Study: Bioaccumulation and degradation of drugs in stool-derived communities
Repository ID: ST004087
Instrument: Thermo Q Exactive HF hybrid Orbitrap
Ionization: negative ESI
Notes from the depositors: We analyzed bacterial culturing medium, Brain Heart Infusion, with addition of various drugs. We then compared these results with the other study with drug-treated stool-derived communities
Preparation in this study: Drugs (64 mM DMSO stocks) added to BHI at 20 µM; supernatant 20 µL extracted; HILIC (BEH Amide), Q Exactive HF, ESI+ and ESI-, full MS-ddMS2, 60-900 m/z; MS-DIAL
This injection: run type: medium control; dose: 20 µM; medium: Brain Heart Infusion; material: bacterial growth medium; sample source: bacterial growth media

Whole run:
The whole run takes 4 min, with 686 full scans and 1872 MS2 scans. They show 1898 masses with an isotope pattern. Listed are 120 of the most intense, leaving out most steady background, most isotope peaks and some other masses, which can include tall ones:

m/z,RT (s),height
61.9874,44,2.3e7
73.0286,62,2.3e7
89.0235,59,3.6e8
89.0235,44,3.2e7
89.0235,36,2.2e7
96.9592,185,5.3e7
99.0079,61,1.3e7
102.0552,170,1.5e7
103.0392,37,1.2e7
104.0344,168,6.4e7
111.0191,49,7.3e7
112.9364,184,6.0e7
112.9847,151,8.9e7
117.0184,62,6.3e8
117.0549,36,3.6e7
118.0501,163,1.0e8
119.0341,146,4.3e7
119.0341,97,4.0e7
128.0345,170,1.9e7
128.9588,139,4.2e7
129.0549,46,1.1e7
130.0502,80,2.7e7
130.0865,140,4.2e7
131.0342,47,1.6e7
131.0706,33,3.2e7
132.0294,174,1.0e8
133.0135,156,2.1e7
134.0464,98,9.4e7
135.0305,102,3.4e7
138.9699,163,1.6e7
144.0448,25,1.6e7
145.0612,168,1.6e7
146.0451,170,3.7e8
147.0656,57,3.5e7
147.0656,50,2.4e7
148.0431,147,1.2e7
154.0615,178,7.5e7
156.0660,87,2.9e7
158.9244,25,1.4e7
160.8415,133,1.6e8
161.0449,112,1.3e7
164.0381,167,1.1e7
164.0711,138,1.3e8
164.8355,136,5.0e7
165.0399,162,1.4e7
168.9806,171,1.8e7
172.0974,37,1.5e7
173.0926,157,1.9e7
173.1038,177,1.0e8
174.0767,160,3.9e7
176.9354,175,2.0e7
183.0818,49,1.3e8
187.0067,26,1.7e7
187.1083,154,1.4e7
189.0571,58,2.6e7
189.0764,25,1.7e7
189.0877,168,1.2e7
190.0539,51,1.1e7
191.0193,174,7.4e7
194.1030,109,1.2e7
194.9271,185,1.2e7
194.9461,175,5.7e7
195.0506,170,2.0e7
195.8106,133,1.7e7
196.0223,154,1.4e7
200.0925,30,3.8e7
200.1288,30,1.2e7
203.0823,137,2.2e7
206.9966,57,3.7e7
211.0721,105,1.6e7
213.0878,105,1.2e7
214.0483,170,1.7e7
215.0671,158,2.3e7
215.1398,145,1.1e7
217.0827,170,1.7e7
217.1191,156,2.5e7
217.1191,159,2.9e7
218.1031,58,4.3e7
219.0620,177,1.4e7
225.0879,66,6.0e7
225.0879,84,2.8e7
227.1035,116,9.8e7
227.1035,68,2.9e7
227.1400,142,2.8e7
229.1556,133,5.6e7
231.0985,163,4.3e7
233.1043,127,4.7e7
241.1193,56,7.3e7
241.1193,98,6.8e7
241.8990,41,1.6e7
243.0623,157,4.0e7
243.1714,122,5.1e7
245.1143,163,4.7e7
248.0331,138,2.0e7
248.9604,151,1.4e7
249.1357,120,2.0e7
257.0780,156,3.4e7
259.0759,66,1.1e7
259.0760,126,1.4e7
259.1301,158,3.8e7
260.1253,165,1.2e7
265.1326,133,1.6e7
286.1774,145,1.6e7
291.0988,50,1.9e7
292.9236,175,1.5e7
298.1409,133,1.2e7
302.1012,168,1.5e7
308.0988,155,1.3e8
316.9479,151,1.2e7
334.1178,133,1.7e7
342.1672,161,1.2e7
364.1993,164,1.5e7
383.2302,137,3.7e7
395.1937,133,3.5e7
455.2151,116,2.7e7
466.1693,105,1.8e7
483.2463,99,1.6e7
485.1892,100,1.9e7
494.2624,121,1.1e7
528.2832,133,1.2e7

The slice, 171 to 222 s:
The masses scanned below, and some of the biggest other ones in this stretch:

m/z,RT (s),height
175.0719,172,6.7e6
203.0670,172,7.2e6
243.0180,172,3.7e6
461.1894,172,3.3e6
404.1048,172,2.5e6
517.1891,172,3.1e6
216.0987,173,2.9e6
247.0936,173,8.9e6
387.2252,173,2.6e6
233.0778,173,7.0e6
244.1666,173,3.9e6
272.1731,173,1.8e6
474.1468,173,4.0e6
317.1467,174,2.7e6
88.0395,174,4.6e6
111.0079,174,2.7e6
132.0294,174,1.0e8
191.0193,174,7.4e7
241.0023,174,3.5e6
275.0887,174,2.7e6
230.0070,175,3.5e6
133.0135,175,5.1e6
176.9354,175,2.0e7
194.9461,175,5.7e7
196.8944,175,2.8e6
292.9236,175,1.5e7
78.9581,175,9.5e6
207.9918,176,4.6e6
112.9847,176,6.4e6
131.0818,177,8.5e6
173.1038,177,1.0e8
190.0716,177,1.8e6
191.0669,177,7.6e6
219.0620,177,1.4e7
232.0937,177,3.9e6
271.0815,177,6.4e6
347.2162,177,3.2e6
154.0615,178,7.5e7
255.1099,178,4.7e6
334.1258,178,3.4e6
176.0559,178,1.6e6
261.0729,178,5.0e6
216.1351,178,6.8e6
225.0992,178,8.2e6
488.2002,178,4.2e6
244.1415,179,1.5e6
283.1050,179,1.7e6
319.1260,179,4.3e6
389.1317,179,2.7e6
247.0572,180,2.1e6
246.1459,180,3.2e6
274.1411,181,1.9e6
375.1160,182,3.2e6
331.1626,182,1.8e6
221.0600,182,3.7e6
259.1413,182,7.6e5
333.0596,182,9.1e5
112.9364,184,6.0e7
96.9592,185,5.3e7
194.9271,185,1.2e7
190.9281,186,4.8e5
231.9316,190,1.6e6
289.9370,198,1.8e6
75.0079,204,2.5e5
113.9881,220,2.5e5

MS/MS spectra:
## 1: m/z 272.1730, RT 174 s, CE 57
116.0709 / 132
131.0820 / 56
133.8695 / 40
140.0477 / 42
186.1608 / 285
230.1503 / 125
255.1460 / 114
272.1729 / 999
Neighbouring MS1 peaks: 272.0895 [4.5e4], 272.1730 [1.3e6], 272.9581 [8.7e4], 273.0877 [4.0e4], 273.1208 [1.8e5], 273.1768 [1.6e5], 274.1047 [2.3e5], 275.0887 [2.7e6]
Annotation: Ion C11H22N5O3-, likely [M-H]- of C11H23N5O3; structure open.
Structure candidates for C11H23N5O3 [M-H]-, most likely first:
  Arg-Val, CC(C)C(NC(=O)C(N)CCCNC(=N)N)C(=O)O (34%)
  Valylarginine, CC(C)C(N)C(=O)NC(CCCNC(=N)N)C(=O)O (13%)
  not listed (53%)
Assigned peaks:
  m/z 116.0709 C5H10NO2-
  m/z 131.0820 C5H11N2O2-
  m/z 186.1608 C9H20N3O-
  m/z 230.1503 C10H20N3O3-
  m/z 255.1460 C11H19N4O3-
  m/z 272.1729 C11H22N5O3- precursor

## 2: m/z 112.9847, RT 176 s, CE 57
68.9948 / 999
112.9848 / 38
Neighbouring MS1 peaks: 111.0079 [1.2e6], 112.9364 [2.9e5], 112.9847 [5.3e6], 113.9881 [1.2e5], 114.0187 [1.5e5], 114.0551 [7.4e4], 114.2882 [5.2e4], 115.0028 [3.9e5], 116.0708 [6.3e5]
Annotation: Likely Trifluoroacetic acid, O=C(O)C(F)(F)F (C2HF3O2, [M-H]-).
Structure candidates for C2HF3O2 [M-H]-, most likely first:
  Trifluoroacetic acid, O=C(O)C(F)(F)F (81%)
  not listed (19%)
Assigned peaks:
  m/z 68.9948 CF3-
  m/z 112.9848 C2F3O2- precursor

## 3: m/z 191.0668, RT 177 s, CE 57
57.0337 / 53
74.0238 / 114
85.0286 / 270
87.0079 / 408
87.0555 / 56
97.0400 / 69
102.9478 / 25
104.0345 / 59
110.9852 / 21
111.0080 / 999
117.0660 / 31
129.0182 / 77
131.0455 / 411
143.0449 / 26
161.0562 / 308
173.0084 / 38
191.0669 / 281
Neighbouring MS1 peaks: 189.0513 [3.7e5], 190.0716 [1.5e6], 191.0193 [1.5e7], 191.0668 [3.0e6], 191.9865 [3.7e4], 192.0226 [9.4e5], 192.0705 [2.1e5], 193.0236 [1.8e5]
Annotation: Ion formula probably C6H11N2O5-. The spectrum may be mixed.
Assigned peaks:
  m/z 57.0337 C3H5O-
  m/z 74.0238 C2H4NO2-
  m/z 85.0286 C4H5O2-
  m/z 87.0079 C3H3O3-
  m/z 87.0555 C3H7N2O-
  m/z 97.0400 C4H5N2O-
  m/z 104.0345 C3H6NO3-
  m/z 111.0080 C5H3O3-
  m/z 129.0182 C5H5O4-
  m/z 131.0455 C4H7N2O3-
  m/z 161.0562 C5H9N2O4-
  m/z 191.0669 C6H11N2O5- precursor

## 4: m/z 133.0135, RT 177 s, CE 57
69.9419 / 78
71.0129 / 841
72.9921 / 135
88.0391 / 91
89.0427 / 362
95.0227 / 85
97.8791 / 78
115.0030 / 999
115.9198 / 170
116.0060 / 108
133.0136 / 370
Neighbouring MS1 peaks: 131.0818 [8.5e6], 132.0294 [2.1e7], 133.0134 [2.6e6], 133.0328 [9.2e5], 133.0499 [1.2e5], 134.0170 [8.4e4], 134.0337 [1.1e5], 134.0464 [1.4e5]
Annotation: The ion is C4H5O5-. This scan alone may not settle the call.
Assigned peaks:
  m/z 71.0129 C3H3O2-
  m/z 72.9921 C2HO3-
  m/z 115.0030 C4H3O4-
  m/z 133.0136 C4H5O5- precursor

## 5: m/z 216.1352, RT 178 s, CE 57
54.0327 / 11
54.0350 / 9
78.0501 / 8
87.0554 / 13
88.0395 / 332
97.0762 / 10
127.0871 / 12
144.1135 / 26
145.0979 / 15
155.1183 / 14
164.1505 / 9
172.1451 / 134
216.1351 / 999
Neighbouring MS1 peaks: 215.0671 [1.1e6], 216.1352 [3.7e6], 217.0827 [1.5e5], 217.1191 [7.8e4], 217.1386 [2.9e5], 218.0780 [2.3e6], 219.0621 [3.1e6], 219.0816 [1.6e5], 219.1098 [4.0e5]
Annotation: The ion is C9H18N3O3-. Class: Carboxylic acids and derivatives. Possibly formed in the source.
Assigned peaks:
  m/z 88.0395 C3H6NO2-
  m/z 144.1135 C6H14N3O-
  m/z 145.0979 C6H13N2O2-
  m/z 155.1183 C8H15N2O-
  m/z 172.1451 C8H18N3O-
  m/z 216.1351 C9H18N3O3- precursor

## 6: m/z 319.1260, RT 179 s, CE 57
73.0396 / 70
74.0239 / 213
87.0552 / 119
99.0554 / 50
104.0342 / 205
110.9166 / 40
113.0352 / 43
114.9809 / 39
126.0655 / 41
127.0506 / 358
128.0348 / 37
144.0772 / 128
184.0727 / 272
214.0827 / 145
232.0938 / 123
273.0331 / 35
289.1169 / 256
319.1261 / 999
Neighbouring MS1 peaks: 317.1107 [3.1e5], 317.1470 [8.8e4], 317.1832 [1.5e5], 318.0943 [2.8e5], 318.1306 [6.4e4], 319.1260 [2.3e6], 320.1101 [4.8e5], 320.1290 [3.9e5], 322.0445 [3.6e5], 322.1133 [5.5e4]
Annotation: Ion C11H19N4O7-, likely [M-H]- of C11H20N4O7; structure open. Class: Polypeptides.
Structure candidates for C11H20N4O7 [M-H]-, most likely first:
  Ser-Gln-Ser, NC(=O)CCC(NC(=O)C(N)CO)C(=O)NC(CO)C(=O)O (10%)
  not listed (90%)
Assigned peaks:
  m/z 73.0396 C2H5N2O-
  m/z 74.0239 C2H4NO2-
  m/z 87.0552 C3H7N2O-
  m/z 99.0554 C4H7N2O-
  m/z 104.0342 C3H6NO3-
  m/z 113.0352 C4H5N2O2-
  m/z 126.0655 C5H8N3O-
  m/z 127.0506 C5H7N2O2-
  m/z 128.0348 C5H6NO3-
  m/z 144.0772 C5H10N3O2-
  m/z 214.0827 C8H12N3O4-
  m/z 319.1261 C11H19N4O7- precursor

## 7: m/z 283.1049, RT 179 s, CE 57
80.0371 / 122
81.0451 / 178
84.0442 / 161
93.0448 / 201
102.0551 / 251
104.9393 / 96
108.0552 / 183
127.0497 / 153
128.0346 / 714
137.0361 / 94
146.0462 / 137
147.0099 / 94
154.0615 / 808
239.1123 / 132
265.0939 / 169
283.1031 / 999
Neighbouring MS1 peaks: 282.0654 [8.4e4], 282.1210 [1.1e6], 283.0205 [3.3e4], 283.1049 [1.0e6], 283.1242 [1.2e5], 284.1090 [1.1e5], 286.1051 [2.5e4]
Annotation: The ion is C11H15N4O5-.
Assigned peaks:
  m/z 81.0451 C4H5N2-
  m/z 84.0442 C4H6NO-
  m/z 93.0448 C5H5N2-
  m/z 102.0551 C4H8NO2-
  m/z 108.0552 C5H6N3-
  m/z 127.0497 C5H7N2O2-
  m/z 128.0346 C5H6NO3-
  m/z 137.0361 C6H5N2O2-
  m/z 146.0462 C5H8NO4-
  m/z 154.0615 C6H8N3O2-
  m/z 239.1123 C10H15N4O3-
  m/z 265.0939 C11H13N4O4-
  m/z 283.1031 C11H15N4O5- precursor

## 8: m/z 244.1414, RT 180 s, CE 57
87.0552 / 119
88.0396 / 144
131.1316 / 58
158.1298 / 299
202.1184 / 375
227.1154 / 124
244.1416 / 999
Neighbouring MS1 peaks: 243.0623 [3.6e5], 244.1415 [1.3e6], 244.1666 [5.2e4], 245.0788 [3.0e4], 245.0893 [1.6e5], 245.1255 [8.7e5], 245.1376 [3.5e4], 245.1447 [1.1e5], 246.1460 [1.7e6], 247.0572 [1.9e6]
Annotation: Ion C9H18N5O3-, likely [M-H]- of C9H19N5O3; structure open.
Structure candidates for C9H19N5O3 [M-H]-, most likely first:
  Arginylalanine, CC(NC(=O)C(N)CCCNC(=N)N)C(=O)O (24%)
  alanylarginine, CC(N)C(=O)NC(CCCN=C(N)N)C(=O)O (10%)
  not listed (66%)
Assigned peaks:
  m/z 87.0552 C3H7N2O-
  m/z 88.0396 C3H6NO2-
  m/z 158.1298 C7H16N3O-
  m/z 202.1184 C8H16N3O3-
  m/z 227.1154 C9H15N4O3-
  m/z 244.1416 C9H18N5O3- precursor

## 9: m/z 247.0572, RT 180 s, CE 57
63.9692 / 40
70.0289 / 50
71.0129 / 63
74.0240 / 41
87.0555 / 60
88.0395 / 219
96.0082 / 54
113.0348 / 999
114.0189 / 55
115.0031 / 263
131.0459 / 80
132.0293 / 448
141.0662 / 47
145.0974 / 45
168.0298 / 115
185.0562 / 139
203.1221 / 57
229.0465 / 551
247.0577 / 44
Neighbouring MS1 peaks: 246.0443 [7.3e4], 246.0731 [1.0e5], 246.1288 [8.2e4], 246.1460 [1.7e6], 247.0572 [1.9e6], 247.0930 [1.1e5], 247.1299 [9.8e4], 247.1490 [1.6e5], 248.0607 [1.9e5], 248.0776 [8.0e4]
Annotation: The ion is C8H11N2O7-. Class: Carboxylic acids and derivatives.
Assigned peaks:
  m/z 70.0289 C3H4NO-
  m/z 71.0129 C3H3O2-
  m/z 74.0240 C2H4NO2-
  m/z 87.0555 C3H7N2O-
  m/z 88.0395 C3H6NO2-
  m/z 96.0082 C4H2NO2-
  m/z 113.0348 C4H5N2O2-
  m/z 114.0189 C4H4NO3-
  m/z 115.0031 C4H3O4-
  m/z 131.0459 C4H7N2O3-
  m/z 132.0293 C4H6NO4-
  m/z 141.0662 C6H9N2O2-
  m/z 168.0298 C7H6NO4-
  m/z 185.0562 C7H9N2O4-
  m/z 229.0465 C8H9N2O6-
  m/z 247.0577 C8H11N2O7- precursor

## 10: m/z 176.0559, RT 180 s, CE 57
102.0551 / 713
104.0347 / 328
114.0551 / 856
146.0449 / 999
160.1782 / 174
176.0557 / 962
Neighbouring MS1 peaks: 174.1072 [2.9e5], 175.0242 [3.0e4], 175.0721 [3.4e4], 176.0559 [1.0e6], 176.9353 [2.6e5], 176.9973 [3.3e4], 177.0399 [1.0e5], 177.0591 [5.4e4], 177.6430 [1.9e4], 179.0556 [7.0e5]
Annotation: Ion C6H10NO5-, likely [M-H]- of C6H11NO5; structure open. Class: Carboxylic acids and derivatives.
Structure candidates for C6H11NO5 [M-H]-, most likely first:
  3-hydroxy-2-[[(2S)-2-hydroxypropanoyl]amino]propanoic acid, CC(O)C(=O)NC(CO)C(=O)O (in silico) (5%)
  CC(NC(CO)C(=O)O)C(=O)O (in silico) (5%)
  2-(2,3-dihydroxypropylideneamino)-3-hydroxypropanoic acid, O=C(O)C(CO)N=CC(O)CO (4%)
  not listed (86%)
Assigned peaks:
  m/z 102.0551 C4H8NO2-
  m/z 104.0347 C3H6NO3-
  m/z 114.0551 C5H8NO2-
  m/z 146.0449 C5H8NO4-
  m/z 176.0557 C6H10NO5- precursor

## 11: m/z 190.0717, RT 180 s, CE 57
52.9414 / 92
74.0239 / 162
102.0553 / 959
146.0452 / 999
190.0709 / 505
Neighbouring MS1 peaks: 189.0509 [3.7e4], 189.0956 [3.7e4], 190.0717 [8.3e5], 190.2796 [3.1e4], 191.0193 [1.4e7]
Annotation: Tentatively N-lactoylthreonine, CC(O)C(=O)NC(C(=O)O)C(C)O (C7H13NO5, [M-H]-). Class: Carboxylic acids and derivatives.
Structure candidates for C7H13NO5 [M-H]-, most likely first:
  N-lactoylthreonine, CC(O)C(=O)NC(C(=O)O)C(C)O (66%)
  not listed (34%)
Assigned peaks:
  m/z 74.0239 C2H4NO2-
  m/z 102.0553 C4H8NO2-
  m/z 146.0452 C5H8NO4-
  m/z 190.0709 C7H12NO5- precursor

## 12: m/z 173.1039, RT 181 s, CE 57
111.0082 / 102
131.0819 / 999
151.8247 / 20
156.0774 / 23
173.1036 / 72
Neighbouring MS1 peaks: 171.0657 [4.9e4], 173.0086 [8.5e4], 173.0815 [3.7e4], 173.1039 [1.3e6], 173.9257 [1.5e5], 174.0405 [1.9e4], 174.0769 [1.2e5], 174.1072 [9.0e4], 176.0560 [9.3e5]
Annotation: Tentatively Arginine, NC(N)=NCCCC(N)C(=O)O (C6H14N4O2, [M-H]-).
Structure candidates for C6H14N4O2 [M-H]-, most likely first:
  Arginine, NC(N)=NCCCC(N)C(=O)O (66%)
  not listed (34%)
Assigned peaks:
  m/z 131.0819 C5H11N2O2-
  m/z 173.1036 C6H13N4O2- precursor

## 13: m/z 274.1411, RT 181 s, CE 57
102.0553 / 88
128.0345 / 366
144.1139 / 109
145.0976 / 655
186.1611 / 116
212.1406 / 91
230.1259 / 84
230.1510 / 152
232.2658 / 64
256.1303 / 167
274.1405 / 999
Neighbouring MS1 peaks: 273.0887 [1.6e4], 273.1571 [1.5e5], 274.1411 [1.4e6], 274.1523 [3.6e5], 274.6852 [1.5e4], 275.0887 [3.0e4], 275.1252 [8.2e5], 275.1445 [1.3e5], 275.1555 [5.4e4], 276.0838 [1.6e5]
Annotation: The ion is C11H20N3O5-. Class: Carboxylic acids and derivatives.
Assigned peaks:
  m/z 102.0553 C4H8NO2-
  m/z 128.0345 C5H6NO3-
  m/z 144.1139 C6H14N3O-
  m/z 145.0976 C6H13N2O2-
  m/z 186.1611 C9H20N3O-
  m/z 212.1406 C10H18N3O2-
  m/z 230.1510 C10H20N3O3-
  m/z 256.1303 C11H18N3O4-
  m/z 274.1405 C11H20N3O5- precursor

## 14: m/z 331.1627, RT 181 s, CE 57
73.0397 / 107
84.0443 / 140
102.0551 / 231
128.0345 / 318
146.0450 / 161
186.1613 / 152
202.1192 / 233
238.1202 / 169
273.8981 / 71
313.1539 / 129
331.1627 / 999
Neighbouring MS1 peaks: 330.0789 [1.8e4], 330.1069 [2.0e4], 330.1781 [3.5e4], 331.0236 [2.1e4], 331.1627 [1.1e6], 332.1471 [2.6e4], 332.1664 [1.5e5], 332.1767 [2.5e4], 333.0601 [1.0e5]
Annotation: Ion C13H23N4O6-, likely [M-H]- of C13H24N4O6; structure open.
Structure candidates for C13H24N4O6 [M-H]-, most likely first:
  Gly-Lys-Glu, NCCCCC(NC(=O)CN)C(=O)NC(CCC(=O)O)C(=O)O (49%)
  not listed (51%)
Assigned peaks:
  m/z 73.0397 C2H5N2O-
  m/z 84.0443 C4H6NO-
  m/z 102.0551 C4H8NO2-
  m/z 128.0345 C5H6NO3-
  m/z 146.0450 C5H8NO4-
  m/z 202.1192 C8H16N3O3-
  m/z 238.1202 C11H16N3O3-
  m/z 331.1627 C13H23N4O6- precursor

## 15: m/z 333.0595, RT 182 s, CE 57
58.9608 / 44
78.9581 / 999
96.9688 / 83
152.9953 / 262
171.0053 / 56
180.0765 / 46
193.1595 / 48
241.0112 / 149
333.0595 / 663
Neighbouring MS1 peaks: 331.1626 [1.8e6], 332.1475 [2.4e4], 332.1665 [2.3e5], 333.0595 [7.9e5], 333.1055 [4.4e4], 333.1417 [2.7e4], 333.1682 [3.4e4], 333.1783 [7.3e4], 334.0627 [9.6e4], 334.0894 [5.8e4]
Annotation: Ion C9H18O11P-, likely [M-H]- of C9H19O11P; structure open.
Structure candidates for C9H19O11P [M-H]-, most likely first:
  Glycerylphosphoinositol, O=P(O)(OCC(O)CO)OC1C(O)C(O)C(O)C(O)C1O (49%)
  O=P(O)(OCC(O)CO)OC1OC(CO)C(O)C(O)C1O (7%)
  O=P(O)(OC(CO)CO)OC1C(O)C(O)C(O)C(O)C1O (in silico) (3%)
  not listed (41%)
Assigned peaks:
  m/z 78.9581 O3P-
  m/z 96.9688 H2O4P-
  m/z 152.9953 C3H6O5P-
  m/z 171.0053 C3H8O6P-
  m/z 241.0112 C6H10O8P-
  m/z 333.0595 C9H18O11P- precursor

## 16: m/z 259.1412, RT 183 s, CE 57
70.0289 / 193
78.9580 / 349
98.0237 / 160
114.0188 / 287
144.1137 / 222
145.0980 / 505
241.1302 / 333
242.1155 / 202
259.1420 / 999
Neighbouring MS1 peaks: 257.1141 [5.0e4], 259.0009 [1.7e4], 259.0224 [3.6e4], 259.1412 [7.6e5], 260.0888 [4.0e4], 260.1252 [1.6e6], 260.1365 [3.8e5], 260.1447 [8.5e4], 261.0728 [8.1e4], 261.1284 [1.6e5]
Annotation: Ion C10H19N4O4-, likely [M-H]- of C10H20N4O4; structure open. Class: Carboxylic acids and derivatives.
Structure candidates for C10H20N4O4 [M-H]-, most likely first:
  Lys-Asn, NCCCCC(N)C(=O)NC(CC(N)=O)C(=O)O (28%)
  Asparaginyl-Lysine, NCCCCC(NC(=O)C(N)CC(N)=O)C(=O)O (15%)
  not listed (57%)
Assigned peaks:
  m/z 70.0289 C3H4NO-
  m/z 98.0237 C4H4NO2-
  m/z 114.0188 C4H4NO3-
  m/z 144.1137 C6H14N3O-
  m/z 145.0980 C6H13N2O2-
  m/z 241.1302 C10H17N4O3-
  m/z 259.1420 C10H19N4O4- precursor

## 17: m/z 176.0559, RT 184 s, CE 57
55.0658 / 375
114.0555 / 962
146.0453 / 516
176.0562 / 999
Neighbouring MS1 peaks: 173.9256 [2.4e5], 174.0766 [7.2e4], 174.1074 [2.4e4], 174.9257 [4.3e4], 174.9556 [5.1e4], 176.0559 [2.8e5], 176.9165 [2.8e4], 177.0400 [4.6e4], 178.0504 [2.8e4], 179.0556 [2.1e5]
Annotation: Ion formula probably C6H10NO5-. Class: Carboxylic acids and derivatives.
Assigned peaks:
  m/z 114.0555 C5H8NO2-
  m/z 146.0453 C5H8NO4-
  m/z 176.0562 C6H10NO5- precursor

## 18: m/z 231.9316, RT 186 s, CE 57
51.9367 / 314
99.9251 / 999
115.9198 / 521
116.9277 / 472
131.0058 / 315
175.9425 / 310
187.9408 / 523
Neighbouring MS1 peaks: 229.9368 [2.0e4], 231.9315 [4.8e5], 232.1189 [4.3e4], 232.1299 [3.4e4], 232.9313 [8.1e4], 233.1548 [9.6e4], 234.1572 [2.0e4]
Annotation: Likely inorganic or metal-containing ion.

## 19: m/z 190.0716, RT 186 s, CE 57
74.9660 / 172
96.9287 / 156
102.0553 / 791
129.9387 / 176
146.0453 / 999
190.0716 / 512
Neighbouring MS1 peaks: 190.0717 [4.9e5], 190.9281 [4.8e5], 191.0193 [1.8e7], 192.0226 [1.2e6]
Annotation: Ion C7H12NO5-, likely [M-H]- of C7H13NO5; structure open. Class: Carboxylic acids and derivatives.
Assigned peaks:
  m/z 102.0553 C4H8NO2-
  m/z 146.0453 C5H8NO4-
  m/z 190.0716 C7H12NO5- precursor

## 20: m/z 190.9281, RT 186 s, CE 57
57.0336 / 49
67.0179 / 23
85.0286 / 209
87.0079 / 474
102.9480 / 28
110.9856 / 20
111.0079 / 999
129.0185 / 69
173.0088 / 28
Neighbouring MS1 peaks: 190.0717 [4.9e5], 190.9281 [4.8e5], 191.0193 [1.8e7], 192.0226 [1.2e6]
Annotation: Likely inorganic or metal-containing ion. This scan alone may not settle the call. The spectrum may be mixed.

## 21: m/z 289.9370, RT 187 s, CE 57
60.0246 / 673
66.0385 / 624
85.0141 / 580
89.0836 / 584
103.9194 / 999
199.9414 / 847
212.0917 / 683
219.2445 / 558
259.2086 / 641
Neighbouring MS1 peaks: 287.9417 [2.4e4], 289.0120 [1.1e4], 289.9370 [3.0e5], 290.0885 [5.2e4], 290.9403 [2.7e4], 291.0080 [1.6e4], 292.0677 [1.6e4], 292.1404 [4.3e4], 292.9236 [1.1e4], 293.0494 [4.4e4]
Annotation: Likely inorganic or metal-containing ion. This scan alone may not settle the call.

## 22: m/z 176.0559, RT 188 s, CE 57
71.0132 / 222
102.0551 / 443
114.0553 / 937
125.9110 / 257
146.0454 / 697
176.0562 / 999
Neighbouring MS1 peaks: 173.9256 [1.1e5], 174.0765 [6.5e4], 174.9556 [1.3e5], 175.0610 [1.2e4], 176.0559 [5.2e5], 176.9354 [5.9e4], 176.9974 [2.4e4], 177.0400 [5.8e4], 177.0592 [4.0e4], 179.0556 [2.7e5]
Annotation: Ion formula probably C6H10NO5-. Class: Carboxylic acids and derivatives.
Assigned peaks:
  m/z 71.0132 C3H3O2-
  m/z 102.0551 C4H8NO2-
  m/z 114.0553 C5H8NO2-
  m/z 146.0454 C5H8NO4-
  m/z 176.0562 C6H10NO5- precursor

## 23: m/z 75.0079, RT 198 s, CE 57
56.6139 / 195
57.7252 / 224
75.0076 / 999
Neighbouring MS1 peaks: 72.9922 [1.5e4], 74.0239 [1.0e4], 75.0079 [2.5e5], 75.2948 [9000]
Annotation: Ion formula probably C2H3O3-. Possibly formed in the source.

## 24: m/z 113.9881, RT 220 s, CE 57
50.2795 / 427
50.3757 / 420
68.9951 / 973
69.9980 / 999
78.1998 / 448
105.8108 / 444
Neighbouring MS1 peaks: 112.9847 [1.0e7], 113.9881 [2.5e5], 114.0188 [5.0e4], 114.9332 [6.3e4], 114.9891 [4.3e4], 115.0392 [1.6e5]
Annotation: The ion is C2F3O2-. The selected precursor is its M+1 isotope peak.

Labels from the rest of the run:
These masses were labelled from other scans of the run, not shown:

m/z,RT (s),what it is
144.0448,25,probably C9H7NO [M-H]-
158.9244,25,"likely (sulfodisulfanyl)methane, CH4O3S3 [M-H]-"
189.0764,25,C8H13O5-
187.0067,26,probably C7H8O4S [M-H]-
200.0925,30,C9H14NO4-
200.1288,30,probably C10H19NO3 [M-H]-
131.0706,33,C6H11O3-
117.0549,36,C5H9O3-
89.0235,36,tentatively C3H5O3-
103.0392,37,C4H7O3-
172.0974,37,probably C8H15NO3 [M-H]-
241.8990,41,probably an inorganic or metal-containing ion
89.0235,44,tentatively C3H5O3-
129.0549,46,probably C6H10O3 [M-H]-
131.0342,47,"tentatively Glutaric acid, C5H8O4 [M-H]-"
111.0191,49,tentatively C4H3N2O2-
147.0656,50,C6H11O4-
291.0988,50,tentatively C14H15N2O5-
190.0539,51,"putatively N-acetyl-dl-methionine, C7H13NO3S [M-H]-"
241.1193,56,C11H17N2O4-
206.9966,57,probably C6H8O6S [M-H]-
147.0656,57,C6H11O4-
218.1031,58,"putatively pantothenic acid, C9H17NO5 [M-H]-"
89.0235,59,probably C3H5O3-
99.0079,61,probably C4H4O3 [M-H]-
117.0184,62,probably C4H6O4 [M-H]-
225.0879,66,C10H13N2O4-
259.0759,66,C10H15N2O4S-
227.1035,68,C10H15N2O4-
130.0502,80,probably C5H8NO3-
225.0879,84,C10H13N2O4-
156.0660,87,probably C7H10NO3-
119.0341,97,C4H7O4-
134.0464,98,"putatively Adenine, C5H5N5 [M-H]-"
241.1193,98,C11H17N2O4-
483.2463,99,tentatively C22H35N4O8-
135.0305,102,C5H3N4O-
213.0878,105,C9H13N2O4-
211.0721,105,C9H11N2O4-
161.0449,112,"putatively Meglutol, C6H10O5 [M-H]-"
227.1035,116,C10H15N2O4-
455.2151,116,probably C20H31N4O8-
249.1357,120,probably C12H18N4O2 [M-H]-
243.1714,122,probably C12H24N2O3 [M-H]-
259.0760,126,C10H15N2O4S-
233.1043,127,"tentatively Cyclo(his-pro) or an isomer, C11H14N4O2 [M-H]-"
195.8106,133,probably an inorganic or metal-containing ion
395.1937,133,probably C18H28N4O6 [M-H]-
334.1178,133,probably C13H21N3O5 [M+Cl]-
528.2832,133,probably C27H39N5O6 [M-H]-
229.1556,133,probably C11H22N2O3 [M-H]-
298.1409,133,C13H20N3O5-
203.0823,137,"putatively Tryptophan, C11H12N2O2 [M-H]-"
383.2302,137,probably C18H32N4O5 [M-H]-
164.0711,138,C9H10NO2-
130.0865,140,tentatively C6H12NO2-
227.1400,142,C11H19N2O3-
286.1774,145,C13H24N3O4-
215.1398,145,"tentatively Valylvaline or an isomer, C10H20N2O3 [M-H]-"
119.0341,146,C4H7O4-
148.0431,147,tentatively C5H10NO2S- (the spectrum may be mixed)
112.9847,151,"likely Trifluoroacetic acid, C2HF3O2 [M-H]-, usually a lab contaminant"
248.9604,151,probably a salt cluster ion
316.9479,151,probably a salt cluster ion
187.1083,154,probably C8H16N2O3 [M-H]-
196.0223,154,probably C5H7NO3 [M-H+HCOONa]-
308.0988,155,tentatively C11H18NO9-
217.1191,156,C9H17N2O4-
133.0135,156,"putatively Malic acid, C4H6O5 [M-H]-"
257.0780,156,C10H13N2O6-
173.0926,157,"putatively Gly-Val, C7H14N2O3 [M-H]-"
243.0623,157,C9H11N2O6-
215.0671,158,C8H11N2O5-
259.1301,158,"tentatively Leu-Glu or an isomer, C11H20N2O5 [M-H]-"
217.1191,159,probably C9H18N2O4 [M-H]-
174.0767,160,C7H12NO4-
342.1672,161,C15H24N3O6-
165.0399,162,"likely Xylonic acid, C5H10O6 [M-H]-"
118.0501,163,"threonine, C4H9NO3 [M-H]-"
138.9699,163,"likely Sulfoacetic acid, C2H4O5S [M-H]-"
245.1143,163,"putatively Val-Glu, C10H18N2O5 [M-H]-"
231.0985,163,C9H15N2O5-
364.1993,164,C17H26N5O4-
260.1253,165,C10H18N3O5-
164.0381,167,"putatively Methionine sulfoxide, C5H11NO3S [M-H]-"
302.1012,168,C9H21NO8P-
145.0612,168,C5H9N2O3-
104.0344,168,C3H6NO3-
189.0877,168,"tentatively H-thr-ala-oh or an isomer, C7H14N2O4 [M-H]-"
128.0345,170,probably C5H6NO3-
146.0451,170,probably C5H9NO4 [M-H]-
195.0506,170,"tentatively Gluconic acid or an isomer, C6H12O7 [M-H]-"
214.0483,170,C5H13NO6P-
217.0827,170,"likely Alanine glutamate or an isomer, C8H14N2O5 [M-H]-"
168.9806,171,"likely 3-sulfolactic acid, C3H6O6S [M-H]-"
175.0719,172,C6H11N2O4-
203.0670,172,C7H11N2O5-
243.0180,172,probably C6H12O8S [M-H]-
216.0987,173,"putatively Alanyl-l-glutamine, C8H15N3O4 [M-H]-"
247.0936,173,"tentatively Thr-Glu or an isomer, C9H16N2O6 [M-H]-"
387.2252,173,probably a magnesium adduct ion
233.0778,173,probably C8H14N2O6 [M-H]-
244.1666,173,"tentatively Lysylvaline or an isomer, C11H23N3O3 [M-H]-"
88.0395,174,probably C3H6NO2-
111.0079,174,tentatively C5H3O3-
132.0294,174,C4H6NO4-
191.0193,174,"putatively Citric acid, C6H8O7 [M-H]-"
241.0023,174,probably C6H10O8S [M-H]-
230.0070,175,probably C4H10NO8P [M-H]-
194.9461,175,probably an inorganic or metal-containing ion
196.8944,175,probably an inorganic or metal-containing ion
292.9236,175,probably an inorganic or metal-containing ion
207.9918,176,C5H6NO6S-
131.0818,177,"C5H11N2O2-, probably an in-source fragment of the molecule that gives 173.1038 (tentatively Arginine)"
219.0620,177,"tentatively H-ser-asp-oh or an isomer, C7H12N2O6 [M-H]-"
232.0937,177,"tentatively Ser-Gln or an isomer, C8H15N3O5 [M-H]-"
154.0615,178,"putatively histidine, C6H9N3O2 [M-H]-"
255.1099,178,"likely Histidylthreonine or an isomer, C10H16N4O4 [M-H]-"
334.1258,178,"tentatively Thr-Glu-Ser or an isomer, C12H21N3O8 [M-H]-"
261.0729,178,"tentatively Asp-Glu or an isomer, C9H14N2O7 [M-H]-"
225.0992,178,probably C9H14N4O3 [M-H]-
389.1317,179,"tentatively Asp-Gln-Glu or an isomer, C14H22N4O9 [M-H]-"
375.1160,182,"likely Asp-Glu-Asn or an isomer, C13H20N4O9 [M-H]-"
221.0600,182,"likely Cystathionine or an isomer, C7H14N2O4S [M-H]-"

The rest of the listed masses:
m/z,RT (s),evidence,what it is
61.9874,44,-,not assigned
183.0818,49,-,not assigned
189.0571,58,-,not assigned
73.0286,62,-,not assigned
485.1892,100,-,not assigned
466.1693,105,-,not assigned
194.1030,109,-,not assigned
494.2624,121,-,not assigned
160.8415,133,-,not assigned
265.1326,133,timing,probably [M+Cl]- of the molecule that gives 229.1556 (C11H22N2O3)
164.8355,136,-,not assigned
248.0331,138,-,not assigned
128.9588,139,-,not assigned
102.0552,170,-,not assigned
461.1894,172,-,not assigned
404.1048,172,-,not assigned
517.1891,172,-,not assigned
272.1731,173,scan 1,probably C11H23N5O3 [M-H]-
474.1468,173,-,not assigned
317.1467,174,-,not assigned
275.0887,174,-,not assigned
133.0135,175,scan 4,probably C4H5O5-
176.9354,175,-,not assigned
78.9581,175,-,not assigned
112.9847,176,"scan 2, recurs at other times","likely Trifluoroacetic acid, C2HF3O2 [M-H]-, usually a lab contaminant (perhaps background, or a peak's tail)"
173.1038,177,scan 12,"tentatively Arginine, C6H14N4O2 [M-H]-"
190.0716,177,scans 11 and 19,"tentatively N-lactoylthreonine, C7H13NO5 [M-H]-"
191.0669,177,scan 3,tentatively C6H11N2O5- (the spectrum may be mixed)
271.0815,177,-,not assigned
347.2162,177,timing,probably [2M-H]- of the molecule that gives 173.1038 (tentatively Arginine)
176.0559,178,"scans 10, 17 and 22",probably C6H11NO5 [M-H]-
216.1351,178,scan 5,C9H18N3O3-
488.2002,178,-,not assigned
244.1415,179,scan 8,probably C9H19N5O3 [M-H]-
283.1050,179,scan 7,C11H15N4O5-
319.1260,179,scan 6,probably C11H20N4O7 [M-H]-
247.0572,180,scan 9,C8H11N2O7-
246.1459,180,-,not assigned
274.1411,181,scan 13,C11H20N3O5-
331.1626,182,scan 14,probably C13H24N4O6 [M-H]-
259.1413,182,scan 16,probably C10H20N4O4 [M-H]-
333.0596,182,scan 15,probably C9H19O11P [M-H]-
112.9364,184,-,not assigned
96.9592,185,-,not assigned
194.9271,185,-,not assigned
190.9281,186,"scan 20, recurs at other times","probably an inorganic or metal-containing ion (perhaps background, or a peak's tail)"
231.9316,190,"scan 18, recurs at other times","probably an inorganic or metal-containing ion (perhaps background, or a peak's tail)"
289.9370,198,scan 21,probably an inorganic or metal-containing ion
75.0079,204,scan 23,tentatively C2H3O3-
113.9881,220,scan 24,perhaps an isotope peak of C2F3O2-

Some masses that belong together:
- At 133 s, 2 masses probably come from one molecule, C11H22N2O3: 229.1556 [M-H]- and 265.1326 [M+Cl]-.
- At 177 s, 3 masses probably come from one molecule, tentatively Arginine (C6H14N4O2): 173.1038 [M-H]-, 347.2162 [2M-H]- and 131.0818 fragment.